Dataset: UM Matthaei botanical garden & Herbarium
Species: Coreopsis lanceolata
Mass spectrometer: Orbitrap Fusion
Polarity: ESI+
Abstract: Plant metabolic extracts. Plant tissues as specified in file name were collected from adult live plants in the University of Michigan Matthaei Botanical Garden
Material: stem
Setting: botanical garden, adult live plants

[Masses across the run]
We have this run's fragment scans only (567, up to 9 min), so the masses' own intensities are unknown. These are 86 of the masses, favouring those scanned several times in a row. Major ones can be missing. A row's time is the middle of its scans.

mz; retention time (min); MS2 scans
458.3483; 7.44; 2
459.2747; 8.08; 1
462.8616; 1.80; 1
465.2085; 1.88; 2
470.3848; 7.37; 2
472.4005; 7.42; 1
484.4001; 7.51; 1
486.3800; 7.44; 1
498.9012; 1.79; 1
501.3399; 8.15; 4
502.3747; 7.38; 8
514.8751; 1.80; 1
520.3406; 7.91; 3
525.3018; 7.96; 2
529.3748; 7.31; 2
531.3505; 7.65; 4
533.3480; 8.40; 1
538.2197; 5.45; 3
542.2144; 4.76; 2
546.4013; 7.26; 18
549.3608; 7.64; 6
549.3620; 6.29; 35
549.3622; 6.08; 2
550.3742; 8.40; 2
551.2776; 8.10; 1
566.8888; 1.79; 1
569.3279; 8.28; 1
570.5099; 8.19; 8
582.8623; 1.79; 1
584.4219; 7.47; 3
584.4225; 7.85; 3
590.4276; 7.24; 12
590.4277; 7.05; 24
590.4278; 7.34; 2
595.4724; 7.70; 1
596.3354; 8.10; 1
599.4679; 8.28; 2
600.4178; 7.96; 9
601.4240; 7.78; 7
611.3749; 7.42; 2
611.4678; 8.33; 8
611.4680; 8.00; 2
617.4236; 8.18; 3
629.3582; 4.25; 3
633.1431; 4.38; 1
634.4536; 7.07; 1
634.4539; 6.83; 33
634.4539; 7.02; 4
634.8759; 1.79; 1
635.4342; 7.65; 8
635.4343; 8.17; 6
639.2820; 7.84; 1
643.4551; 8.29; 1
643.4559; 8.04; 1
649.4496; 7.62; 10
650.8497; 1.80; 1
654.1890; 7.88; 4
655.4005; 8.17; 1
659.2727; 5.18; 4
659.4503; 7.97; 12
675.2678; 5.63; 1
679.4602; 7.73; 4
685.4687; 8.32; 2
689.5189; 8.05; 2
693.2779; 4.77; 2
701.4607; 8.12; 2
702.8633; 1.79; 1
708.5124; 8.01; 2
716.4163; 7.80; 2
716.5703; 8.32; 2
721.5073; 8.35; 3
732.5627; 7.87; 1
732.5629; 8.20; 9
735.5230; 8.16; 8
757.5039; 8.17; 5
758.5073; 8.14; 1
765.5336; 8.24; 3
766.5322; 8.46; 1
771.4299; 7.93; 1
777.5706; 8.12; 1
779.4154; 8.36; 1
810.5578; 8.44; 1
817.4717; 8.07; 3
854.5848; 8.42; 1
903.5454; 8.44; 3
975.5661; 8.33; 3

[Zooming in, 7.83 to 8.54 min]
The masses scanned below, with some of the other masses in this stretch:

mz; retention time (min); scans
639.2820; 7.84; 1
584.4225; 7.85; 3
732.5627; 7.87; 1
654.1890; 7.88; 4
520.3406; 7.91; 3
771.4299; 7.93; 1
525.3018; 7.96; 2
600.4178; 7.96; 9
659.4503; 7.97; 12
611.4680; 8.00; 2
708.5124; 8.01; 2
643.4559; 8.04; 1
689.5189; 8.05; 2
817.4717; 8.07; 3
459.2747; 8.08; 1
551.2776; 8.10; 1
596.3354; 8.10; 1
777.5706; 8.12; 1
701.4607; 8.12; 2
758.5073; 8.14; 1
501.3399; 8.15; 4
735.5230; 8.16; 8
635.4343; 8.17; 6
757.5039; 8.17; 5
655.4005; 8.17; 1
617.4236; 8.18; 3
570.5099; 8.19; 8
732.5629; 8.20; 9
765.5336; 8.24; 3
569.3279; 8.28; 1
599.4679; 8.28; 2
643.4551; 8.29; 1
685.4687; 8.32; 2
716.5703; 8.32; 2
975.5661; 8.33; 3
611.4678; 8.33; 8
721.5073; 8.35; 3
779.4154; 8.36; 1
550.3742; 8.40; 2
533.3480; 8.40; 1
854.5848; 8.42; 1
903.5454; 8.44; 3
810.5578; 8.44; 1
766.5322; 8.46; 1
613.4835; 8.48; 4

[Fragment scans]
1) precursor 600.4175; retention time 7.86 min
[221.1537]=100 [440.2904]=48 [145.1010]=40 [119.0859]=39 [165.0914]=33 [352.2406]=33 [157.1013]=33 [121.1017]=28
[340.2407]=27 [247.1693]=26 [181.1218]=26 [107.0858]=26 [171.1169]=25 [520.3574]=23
Low-mass fragments fit 171.1169 C13H15+, 157.1013 C12H13+, 145.1010 C11H13+, 121.1017 C9H13+, 119.0859 C9H11+, 107.0858 C8H11+. Candidate ion formulas, none certain: C36H59NO4P+ 0.22. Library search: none.

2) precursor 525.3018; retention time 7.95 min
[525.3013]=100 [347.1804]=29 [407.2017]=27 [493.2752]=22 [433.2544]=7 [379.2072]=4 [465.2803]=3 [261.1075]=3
Precursor loses CH4O to 493.2752, C2H4O2 to 465.2803. Candidate ion formulas, none certain: C23H45N2O11+ 0.34. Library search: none.

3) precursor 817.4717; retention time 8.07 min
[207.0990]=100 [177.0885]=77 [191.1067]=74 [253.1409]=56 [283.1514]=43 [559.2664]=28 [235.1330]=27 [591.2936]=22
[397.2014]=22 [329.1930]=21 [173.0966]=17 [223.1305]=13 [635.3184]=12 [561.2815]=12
Ion formula probably C40H74KO14+. Another ion of the same compound would help confirm this. Much of the strong signal is not assigned to this ion.

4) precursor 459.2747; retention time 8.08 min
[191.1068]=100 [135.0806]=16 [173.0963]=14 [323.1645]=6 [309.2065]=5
[M+H]+ of C27H38O6, probably CCCCOCCOCC(O)COc1ccc(C(C)(C)c2ccc(OCC3CO3)cc2)cc1. Confidence 0.71. Likely class: Benzene and substituted derivatives.
Structure candidates for C27H38O6 [M+H]+, most likely first: CCCCOCCOCC(O)COc1ccc(C(C)(C)c2ccc(OCC3CO3)cc2)cc1 0.71 | something else 0.29
Assigned peaks: 135.0806: C9H11O+ | 173.0963: C12H13O+ | 191.1068: C12H15O2+ | 309.2065: C18H29O4+

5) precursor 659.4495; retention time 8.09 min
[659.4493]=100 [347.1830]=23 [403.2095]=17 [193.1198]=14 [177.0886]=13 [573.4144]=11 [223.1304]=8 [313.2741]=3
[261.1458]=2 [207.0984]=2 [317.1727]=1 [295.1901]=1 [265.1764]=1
Ion formula probably C37H64NaO8+. Confidence 0.72.
Assigned peaks: 177.0886: C9H14NaO2+ | 193.1198: C10H18NaO2+ | 207.0984: C10H16NaO3+ | 223.1304: C11H20NaO3+ | 261.1458: C14H22NaO3+ | 265.1764: C14H26NaO3+ | 295.1901: C17H27O4+ | 313.2741: C19H37O3+ | 317.1727: C17H26NaO4+ | 347.1830: C18H28NaO5+ | 403.2095: C21H32NaO6+ | 659.4493: C37H64NaO8+ (precursor)

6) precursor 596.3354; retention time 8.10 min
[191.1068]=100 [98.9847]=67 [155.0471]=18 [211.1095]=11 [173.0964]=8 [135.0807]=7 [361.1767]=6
Likely formula C31H47O8P ([M+NH4]+, ion C31H51NO8P+). Confidence 0.75.
Assigned peaks: 98.9847: H4O4P+ | 135.0807: C9H11O+ | 155.0471: C4H12O4P+ | 173.0964: C12H13O+ | 191.1068: C12H15O2+ | 211.1095: C8H20O4P+ | 361.1767: C17H30O6P+

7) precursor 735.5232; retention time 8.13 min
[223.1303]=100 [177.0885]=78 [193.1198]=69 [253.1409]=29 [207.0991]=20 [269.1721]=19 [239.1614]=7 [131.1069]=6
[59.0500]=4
Low-mass fragments fit 131.1069 C7H15O2+. Candidate ion formulas, none certain: C37H76NaO12+ 0.27. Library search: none.

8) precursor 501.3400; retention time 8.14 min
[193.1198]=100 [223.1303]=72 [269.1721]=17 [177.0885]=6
Candidate ion formulas, none certain: C25H50NaO8+ 0.26. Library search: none.

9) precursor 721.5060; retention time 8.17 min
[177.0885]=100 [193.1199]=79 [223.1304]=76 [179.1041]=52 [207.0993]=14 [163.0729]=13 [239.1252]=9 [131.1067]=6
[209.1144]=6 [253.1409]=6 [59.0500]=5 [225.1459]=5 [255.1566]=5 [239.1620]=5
Low-mass fragments fit 59.0500 C3H7O+. Candidate ion formulas, none certain: C36H74NaO12+ 0.11. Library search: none.

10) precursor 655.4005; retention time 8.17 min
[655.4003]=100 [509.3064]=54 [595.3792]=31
Precursor loses C2H4O2 to 595.3792. Candidate ion formulas, none certain: C30H59N2O13+ 0.12. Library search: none.

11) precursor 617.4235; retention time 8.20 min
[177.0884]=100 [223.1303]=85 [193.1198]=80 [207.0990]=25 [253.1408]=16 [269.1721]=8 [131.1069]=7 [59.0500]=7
Low-mass fragments fit 131.1069 C7H15O2+, 59.0500 C3H7O+. No formula scored well. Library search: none.

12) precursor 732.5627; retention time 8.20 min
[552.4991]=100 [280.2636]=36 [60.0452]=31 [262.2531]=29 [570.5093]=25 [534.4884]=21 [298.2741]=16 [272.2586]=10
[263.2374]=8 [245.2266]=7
Likely formula C40H77NO10 ([M+H]+, ion C40H78NO10+). Confidence 0.99. Likely class: Sphingolipids.
Assigned peaks: 60.0452: C2H6NO+ | 245.2266: C18H29+ | 262.2531: C18H32N+ | 263.2374: C18H31O+ | 272.2586: C16H34NO2+ | 280.2636: C18H34NO+ | 298.2741: C18H36NO2+ | 534.4884: C34H64NO3+ | 552.4991: C34H66NO4+ | 570.5093: C34H68NO5+

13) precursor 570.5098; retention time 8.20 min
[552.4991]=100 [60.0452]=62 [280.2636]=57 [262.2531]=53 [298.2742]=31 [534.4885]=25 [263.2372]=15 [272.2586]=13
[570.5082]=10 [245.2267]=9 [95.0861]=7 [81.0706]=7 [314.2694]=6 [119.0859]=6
Composition C34H68NO5+; not identified further. Confidence 1.00.
Assigned peaks: 60.0452: C2H6NO+ | 81.0706: C6H9+ | 95.0861: C7H11+ | 119.0859: C9H11+ | 245.2267: C18H29+ | 262.2531: C18H32N+ | 263.2372: C18H31O+ | 272.2586: C16H34NO2+ | 280.2636: C18H34NO+ | 298.2742: C18H36NO2+ | 314.2694: C18H36NO3+ | 534.4885: C34H64NO3+ | 552.4991: C34H66NO4+ | 570.5082: C34H68NO5+ (precursor)

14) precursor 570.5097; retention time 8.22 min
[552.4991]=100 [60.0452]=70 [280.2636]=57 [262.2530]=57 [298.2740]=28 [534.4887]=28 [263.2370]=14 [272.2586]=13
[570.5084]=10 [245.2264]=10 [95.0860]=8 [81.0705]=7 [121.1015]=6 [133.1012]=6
Composition C34H68NO5+; not identified further. Confidence 1.00.
Assigned peaks: 60.0452: C2H6NO+ | 81.0705: C6H9+ | 95.0860: C7H11+ | 121.1015: C9H13+ | 133.1012: C10H13+ | 245.2264: C18H29+ | 262.2530: C18H32N+ | 263.2370: C18H31O+ | 272.2586: C16H34NO2+ | 280.2636: C18H34NO+ | 298.2740: C18H36NO2+ | 534.4887: C34H64NO3+ | 552.4991: C34H66NO4+ | 570.5084: C34H68NO5+ (precursor)

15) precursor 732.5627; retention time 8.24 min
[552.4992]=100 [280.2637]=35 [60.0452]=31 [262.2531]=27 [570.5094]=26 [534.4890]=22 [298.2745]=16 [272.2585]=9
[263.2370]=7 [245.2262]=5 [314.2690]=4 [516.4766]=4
Likely formula C40H77NO10 ([M+H]+, ion C40H78NO10+). Confidence 0.99. Likely class: Sphingolipids.
Assigned peaks: 60.0452: C2H6NO+ | 245.2262: C18H29+ | 262.2531: C18H32N+ | 263.2370: C18H31O+ | 272.2585: C16H34NO2+ | 280.2637: C18H34NO+ | 298.2745: C18H36NO2+ | 314.2690: C18H36NO3+ | 534.4890: C34H64NO3+ | 552.4992: C34H66NO4+ | 570.5094: C34H68NO5+

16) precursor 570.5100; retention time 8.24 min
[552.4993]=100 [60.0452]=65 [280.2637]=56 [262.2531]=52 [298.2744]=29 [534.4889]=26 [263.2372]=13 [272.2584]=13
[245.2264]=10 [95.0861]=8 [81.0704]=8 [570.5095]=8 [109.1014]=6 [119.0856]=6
Composition C34H68NO5+; not identified further. Confidence 1.00.
Assigned peaks: 60.0452: C2H6NO+ | 81.0704: C6H9+ | 95.0861: C7H11+ | 109.1014: C8H13+ | 119.0856: C9H11+ | 245.2264: C18H29+ | 262.2531: C18H32N+ | 263.2372: C18H31O+ | 272.2584: C16H34NO2+ | 280.2637: C18H34NO+ | 298.2744: C18H36NO2+ | 534.4889: C34H64NO3+ | 552.4993: C34H66NO4+ | 570.5095: C34H68NO5+ (precursor)

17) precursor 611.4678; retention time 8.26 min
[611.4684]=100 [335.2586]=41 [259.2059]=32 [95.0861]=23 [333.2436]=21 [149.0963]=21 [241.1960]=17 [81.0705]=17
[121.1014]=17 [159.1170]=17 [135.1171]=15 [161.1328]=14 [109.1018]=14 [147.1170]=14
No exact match. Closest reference: DG 36:6 ([M+H]+ 613.4827), shifted by -2.0157 (-H2). Likely C39H62O5, observed as [M+H]+. Probably two fewer hydrogens (one more ring or double bond); the site is not known. The scaffold is a hypothesis.
Assigned peaks: 81.0705: C6H9+ | 95.0861: C7H11+ | 109.1018: C8H13+ | 121.1014: C9H13+ | 135.1171: C10H15+ | 147.1170: C11H15+ | 159.1170: C12H15+ | 161.1328: C12H17+ | 259.2059: C18H27O+ | 333.2436: C21H33O3+ | 335.2586: C21H35O3+ | 611.4684: C39H63O5+ (precursor)

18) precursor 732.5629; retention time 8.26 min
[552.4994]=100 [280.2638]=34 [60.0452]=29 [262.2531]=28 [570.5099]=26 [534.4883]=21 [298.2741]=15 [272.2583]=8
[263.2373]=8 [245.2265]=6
Likely formula C40H77NO10 ([M+H]+, ion C40H78NO10+). Confidence 0.99. Likely class: Sphingolipids.
Assigned peaks: 60.0452: C2H6NO+ | 245.2265: C18H29+ | 262.2531: C18H32N+ | 263.2373: C18H31O+ | 272.2583: C16H34NO2+ | 280.2638: C18H34NO+ | 298.2741: C18H36NO2+ | 534.4883: C34H64NO3+ | 552.4994: C34H66NO4+ | 570.5099: C34H68NO5+

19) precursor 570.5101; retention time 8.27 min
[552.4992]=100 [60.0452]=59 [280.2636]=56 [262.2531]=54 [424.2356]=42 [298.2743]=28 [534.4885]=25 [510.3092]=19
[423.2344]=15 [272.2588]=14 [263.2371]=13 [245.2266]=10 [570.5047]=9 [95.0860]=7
Composition C34H68NO5+; not identified further. Confidence 1.00.
Assigned peaks: 60.0452: C2H6NO+ | 95.0860: C7H11+ | 245.2266: C18H29+ | 262.2531: C18H32N+ | 263.2371: C18H31O+ | 272.2588: C16H34NO2+ | 280.2636: C18H34NO+ | 298.2743: C18H36NO2+ | 534.4885: C34H64NO3+ | 552.4992: C34H66NO4+ | 570.5047: C34H68NO5+ (precursor)

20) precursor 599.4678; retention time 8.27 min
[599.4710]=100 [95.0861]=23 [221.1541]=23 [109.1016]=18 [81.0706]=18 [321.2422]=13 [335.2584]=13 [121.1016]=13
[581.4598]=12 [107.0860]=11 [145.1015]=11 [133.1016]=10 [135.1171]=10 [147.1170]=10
Composition C38H63O5+; not identified further. Confidence 1.00. Likely class: Glycerolipids.
Assigned peaks: 81.0706: C6H9+ | 95.0861: C7H11+ | 107.0860: C8H11+ | 109.1016: C8H13+ | 121.1016: C9H13+ | 133.1016: C10H13+ | 135.1171: C10H15+ | 145.1015: C11H13+ | 147.1170: C11H15+ | 221.1541: C14H21O2+ | 321.2422: C20H33O3+ | 335.2584: C21H35O3+ | 581.4598: C38H61O4+ | 599.4710: C38H63O5+ (precursor)

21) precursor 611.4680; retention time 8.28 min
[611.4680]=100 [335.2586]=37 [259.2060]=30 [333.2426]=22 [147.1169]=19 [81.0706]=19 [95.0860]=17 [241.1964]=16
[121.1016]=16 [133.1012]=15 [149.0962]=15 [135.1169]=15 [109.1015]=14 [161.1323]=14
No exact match. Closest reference: DG 36:6 ([M+H]+ 613.4827), shifted by -2.0157 (-H2). Likely C39H62O5, observed as [M+H]+. The formula is firmer than the structure.
Assigned peaks: 81.0706: C6H9+ | 95.0860: C7H11+ | 109.1015: C8H13+ | 121.1016: C9H13+ | 133.1012: C10H13+ | 135.1169: C10H15+ | 147.1169: C11H15+ | 161.1323: C12H17+ | 259.2060: C18H27O+ | 333.2426: C21H33O3+ | 335.2586: C21H35O3+ | 611.4680: C39H63O5+ (precursor)

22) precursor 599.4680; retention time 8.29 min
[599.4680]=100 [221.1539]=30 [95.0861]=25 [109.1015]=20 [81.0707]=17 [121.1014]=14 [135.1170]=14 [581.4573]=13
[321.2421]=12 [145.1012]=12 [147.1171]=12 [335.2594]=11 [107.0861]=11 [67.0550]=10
Composition C38H63O5+; not identified further. Confidence 1.00. Likely class: Glycerolipids.
Assigned peaks: 67.0550: C5H7+ | 81.0707: C6H9+ | 95.0861: C7H11+ | 107.0861: C8H11+ | 109.1015: C8H13+ | 121.1014: C9H13+ | 135.1170: C10H15+ | 145.1012: C11H13+ | 147.1171: C11H15+ | 221.1539: C14H21O2+ | 321.2421: C20H33O3+ | 335.2594: C21H35O3+ | 581.4573: C38H61O4+ | 599.4680: C38H63O5+ (precursor)

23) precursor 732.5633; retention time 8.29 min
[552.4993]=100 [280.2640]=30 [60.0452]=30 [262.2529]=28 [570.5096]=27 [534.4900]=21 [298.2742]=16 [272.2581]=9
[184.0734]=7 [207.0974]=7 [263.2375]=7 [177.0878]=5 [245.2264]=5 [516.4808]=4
Likely formula C40H77NO10 ([M+H]+, ion C40H78NO10+). Confidence 0.98. Likely class: Sphingolipids.
Assigned peaks: 60.0452: C2H6NO+ | 245.2264: C18H29+ | 262.2529: C18H32N+ | 263.2375: C18H31O+ | 272.2581: C16H34NO2+ | 280.2640: C18H34NO+ | 298.2742: C18H36NO2+ | 534.4900: C34H64NO3+ | 552.4993: C34H66NO4+ | 570.5096: C34H68NO5+

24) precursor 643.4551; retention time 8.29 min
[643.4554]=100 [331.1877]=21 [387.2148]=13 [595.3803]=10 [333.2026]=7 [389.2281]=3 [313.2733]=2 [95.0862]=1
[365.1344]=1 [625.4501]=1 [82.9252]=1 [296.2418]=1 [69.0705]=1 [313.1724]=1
Ion formula probably C37H64NaO7+. Confidence 0.67.
Assigned peaks: 69.0705: C5H9+ | 95.0862: C7H11+ | 313.2733: C19H37O3+ | 331.1877: C18H28NaO4+ | 333.2026: C18H30NaO4+ | 387.2148: C21H32NaO5+ | 643.4554: C37H64NaO7+ (precursor)

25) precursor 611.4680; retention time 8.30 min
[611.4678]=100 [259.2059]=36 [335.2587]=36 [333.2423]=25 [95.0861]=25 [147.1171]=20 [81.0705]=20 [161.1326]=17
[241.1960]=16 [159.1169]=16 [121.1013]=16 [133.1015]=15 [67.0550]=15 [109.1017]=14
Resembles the [M+H]+ spectrum of DG 36:6 (m/z 613.4827); the precursor differs by -H2. Likely C39H62O5, observed as [M+H]+. Probably two fewer hydrogens (one more ring or double bond); the site is not known. The link is tentative.
Assigned peaks: 67.0550: C5H7+ | 81.0705: C6H9+ | 95.0861: C7H11+ | 109.1017: C8H13+ | 121.1013: C9H13+ | 133.1015: C10H13+ | 147.1171: C11H15+ | 159.1169: C12H15+ | 161.1326: C12H17+ | 259.2059: C18H27O+ | 333.2423: C21H33O3+ | 335.2587: C21H35O3+ | 611.4678: C39H63O5+ (precursor)

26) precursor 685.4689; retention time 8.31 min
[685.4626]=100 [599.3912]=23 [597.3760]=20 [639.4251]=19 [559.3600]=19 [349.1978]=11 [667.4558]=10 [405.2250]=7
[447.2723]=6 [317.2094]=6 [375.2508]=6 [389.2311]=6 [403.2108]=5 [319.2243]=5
Ion formula probably C39H66NaO8+. Another ion of the same compound would help confirm this. Confidence 0.54.
Assigned peaks: 317.2094: C18H30NaO3+ | 319.2243: C18H32NaO3+ | 349.1978: C18H30NaO5+ | 375.2508: C21H36NaO4+ | 405.2250: C21H34NaO6+ | 559.3600: C31H52NaO7+ | 597.3760: C34H54NaO7+ | 599.3912: C34H56NaO7+ | 639.4251: C37H60NaO7+ | 667.4558: C39H64NaO7+ | 685.4626: C39H66NaO8+ (precursor)

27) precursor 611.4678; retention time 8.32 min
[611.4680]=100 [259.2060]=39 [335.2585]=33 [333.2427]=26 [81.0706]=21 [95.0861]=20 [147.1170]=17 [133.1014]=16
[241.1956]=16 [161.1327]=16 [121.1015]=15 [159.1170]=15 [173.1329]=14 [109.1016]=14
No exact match. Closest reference: DG 36:6 ([M+H]+ 613.4827), shifted by -2.0157 (-H2). That gives C39H62O5 ([M+H]+). Reads as two fewer hydrogens (one more ring or double bond). Treat the relationship as a lead only.
Assigned peaks: 81.0706: C6H9+ | 95.0861: C7H11+ | 109.1016: C8H13+ | 121.1015: C9H13+ | 133.1014: C10H13+ | 147.1170: C11H15+ | 159.1170: C12H15+ | 161.1327: C12H17+ | 173.1329: C13H17+ | 259.2060: C18H27O+ | 333.2427: C21H33O3+ | 335.2585: C21H35O3+ | 611.4680: C39H63O5+ (precursor)

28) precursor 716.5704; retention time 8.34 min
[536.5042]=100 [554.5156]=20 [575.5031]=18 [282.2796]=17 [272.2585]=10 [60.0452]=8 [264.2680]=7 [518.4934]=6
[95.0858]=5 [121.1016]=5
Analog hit: HexCer 34:0;O4 | [M+H]+ | delta -18.0106 | -H2O. That gives C40H78NO9+. The formula is firmer than the structure.
Assigned peaks: 264.2680: C18H34N+ | 272.2585: C16H34NO2+ | 282.2796: C18H36NO+ | 518.4934: C34H64NO2+ | 536.5042: C34H66NO3+

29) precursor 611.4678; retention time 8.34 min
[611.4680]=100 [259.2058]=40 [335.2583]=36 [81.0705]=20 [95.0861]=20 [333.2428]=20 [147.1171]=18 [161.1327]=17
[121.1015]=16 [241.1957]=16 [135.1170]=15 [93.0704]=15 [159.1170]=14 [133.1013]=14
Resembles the [M+H]+ spectrum of DG 36:6 (m/z 613.4827); the precursor differs by -H2. So [M+H]+ of C39H62O5. Reads as two fewer hydrogens (one more ring or double bond). The formula is firmer than the structure.
Assigned peaks: 81.0705: C6H9+ | 93.0704: C7H9+ | 95.0861: C7H11+ | 121.1015: C9H13+ | 133.1013: C10H13+ | 135.1170: C10H15+ | 147.1171: C11H15+ | 159.1170: C12H15+ | 161.1327: C12H17+ | 259.2058: C18H27O+ | 333.2428: C21H33O3+ | 335.2583: C21H35O3+ | 611.4680: C39H63O5+ (precursor)

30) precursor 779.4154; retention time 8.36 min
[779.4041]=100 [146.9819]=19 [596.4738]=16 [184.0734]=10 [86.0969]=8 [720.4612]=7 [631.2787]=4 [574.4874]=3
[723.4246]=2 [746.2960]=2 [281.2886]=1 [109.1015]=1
Low-mass fragments fit 109.1015 C8H13+, 86.0969 C5H12N+. No formula scored well. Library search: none.

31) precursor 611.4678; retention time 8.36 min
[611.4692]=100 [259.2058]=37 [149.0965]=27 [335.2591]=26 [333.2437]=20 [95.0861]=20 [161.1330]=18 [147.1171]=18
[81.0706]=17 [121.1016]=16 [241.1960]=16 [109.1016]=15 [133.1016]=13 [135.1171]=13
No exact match. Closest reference: DG 36:6 ([M+H]+ 613.4827), shifted by -2.0157 (-H2). That gives C39H62O5 ([M+H]+). The formula is firmer than the structure.
Assigned peaks: 81.0706: C6H9+ | 95.0861: C7H11+ | 109.1016: C8H13+ | 121.1016: C9H13+ | 133.1016: C10H13+ | 135.1171: C10H15+ | 147.1171: C11H15+ | 161.1330: C12H17+ | 259.2058: C18H27O+ | 333.2437: C21H33O3+ | 335.2591: C21H35O3+ | 611.4692: C39H63O5+ (precursor)

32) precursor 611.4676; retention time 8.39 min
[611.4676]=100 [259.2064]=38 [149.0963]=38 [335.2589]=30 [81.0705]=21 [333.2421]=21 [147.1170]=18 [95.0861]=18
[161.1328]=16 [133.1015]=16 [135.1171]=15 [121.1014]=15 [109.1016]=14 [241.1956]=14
Level 3: related to DG 36:6, with -H2 (-2.0157 Da). Formula C39H62O5, [M+H]+. The link is tentative.
Assigned peaks: 81.0705: C6H9+ | 95.0861: C7H11+ | 109.1016: C8H13+ | 121.1014: C9H13+ | 133.1015: C10H13+ | 135.1171: C10H15+ | 147.1170: C11H15+ | 161.1328: C12H17+ | 259.2064: C18H27O+ | 333.2421: C21H33O3+ | 335.2589: C21H35O3+ | 611.4676: C39H63O5+ (precursor)

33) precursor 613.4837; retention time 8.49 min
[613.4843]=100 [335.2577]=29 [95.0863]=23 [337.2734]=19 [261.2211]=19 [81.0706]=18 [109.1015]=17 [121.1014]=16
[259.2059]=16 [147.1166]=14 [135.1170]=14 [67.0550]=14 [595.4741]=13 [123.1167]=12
Likely formula C39H64O5 ([M+H]+, ion C39H65O5+). Confidence 0.96. Likely class: Glycerolipids.
Assigned peaks: 67.0550: C5H7+ | 81.0706: C6H9+ | 95.0863: C7H11+ | 109.1015: C8H13+ | 121.1014: C9H13+ | 123.1167: C9H15+ | 135.1170: C10H15+ | 147.1166: C11H15+ | 259.2059: C18H27O+ | 261.2211: C18H29O+ | 335.2577: C21H35O3+ | 337.2734: C21H37O3+ | 595.4741: C39H63O4+ | 613.4843: C39H65O5+ (precursor)

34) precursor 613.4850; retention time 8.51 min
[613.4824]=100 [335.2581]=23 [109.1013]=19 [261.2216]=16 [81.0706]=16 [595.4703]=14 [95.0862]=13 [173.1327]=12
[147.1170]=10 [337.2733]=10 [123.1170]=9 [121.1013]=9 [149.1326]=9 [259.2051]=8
Likely formula C39H64O5 ([M+H]+, ion C39H65O5+). Confidence 0.94. Likely class: Glycerolipids.
Assigned peaks: 81.0706: C6H9+ | 95.0862: C7H11+ | 109.1013: C8H13+ | 121.1013: C9H13+ | 123.1170: C9H15+ | 147.1170: C11H15+ | 149.1326: C11H17+ | 173.1327: C13H17+ | 259.2051: C18H27O+ | 261.2216: C18H29O+ | 335.2581: C21H35O3+ | 337.2733: C21H37O3+ | 595.4703: C39H63O4+ | 613.4824: C39H65O5+ (precursor)

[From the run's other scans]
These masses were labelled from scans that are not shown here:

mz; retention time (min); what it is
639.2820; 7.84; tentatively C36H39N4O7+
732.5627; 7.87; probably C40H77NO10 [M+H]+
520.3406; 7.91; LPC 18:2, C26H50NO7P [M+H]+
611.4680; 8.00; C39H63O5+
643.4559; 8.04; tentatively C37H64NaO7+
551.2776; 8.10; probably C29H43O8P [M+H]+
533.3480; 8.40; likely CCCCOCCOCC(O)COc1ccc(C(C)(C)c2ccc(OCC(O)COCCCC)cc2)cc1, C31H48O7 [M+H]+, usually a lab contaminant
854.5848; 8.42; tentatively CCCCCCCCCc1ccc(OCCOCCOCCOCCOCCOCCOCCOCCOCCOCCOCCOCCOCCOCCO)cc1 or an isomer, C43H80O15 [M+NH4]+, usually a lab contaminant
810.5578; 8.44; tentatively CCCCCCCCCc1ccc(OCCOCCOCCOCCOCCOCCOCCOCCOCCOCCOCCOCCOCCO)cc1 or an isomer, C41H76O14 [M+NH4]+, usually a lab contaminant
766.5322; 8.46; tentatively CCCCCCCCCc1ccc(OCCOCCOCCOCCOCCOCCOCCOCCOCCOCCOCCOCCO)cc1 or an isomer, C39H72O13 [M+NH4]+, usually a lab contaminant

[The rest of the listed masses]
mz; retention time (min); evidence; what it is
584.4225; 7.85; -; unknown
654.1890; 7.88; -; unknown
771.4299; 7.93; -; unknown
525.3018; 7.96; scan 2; unknown
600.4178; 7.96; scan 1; unknown
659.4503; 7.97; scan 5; tentatively C37H64NaO8+
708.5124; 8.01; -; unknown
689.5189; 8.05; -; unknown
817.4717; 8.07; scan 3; tentatively C40H74KO14+ (the spectrum may be mixed)
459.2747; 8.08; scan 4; likely CCCCOCCOCC(O)COc1ccc(C(C)(C)c2ccc(OCC3CO3)cc2)cc1, C27H38O6 [M+H]+, usually a lab contaminant
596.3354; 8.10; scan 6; probably C31H47O8P [M+NH4]+
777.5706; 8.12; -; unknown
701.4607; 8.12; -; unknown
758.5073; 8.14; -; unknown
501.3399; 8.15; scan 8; unknown
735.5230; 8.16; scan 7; unknown
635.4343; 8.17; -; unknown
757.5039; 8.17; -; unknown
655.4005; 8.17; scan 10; unknown
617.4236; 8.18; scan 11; unknown
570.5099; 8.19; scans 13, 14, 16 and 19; C34H68NO5+
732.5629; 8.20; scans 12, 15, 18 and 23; probably C40H77NO10 [M+H]+
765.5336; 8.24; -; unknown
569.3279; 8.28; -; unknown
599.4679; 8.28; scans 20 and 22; C38H63O5+
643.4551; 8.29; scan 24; tentatively C37H64NaO7+
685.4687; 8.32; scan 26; tentatively C39H66NaO8+
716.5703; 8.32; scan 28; C40H78NO9+
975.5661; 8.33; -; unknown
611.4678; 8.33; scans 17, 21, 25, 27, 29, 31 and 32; probably C39H62O5 [M+H]+
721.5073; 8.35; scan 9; unknown
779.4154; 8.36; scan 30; unknown
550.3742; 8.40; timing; probably [M+NH4]+ of the molecule that gives 533.3480 (C31H48O7), usually a lab contaminant
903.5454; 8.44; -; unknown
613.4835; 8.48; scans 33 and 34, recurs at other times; probably C39H64O5 [M+H]+ (perhaps background, or a peak's tail)

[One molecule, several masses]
- At 8.40 min, 2 masses probably come from one molecule, likely CCCCOCCOCC(O)COc1ccc(C(C)(C)c2ccc(OCC(O)COCCCC)cc2)cc1 (C31H48O7), usually a lab contaminant: 533.3480 [M+H]+ and 550.3742 [M+NH4]+.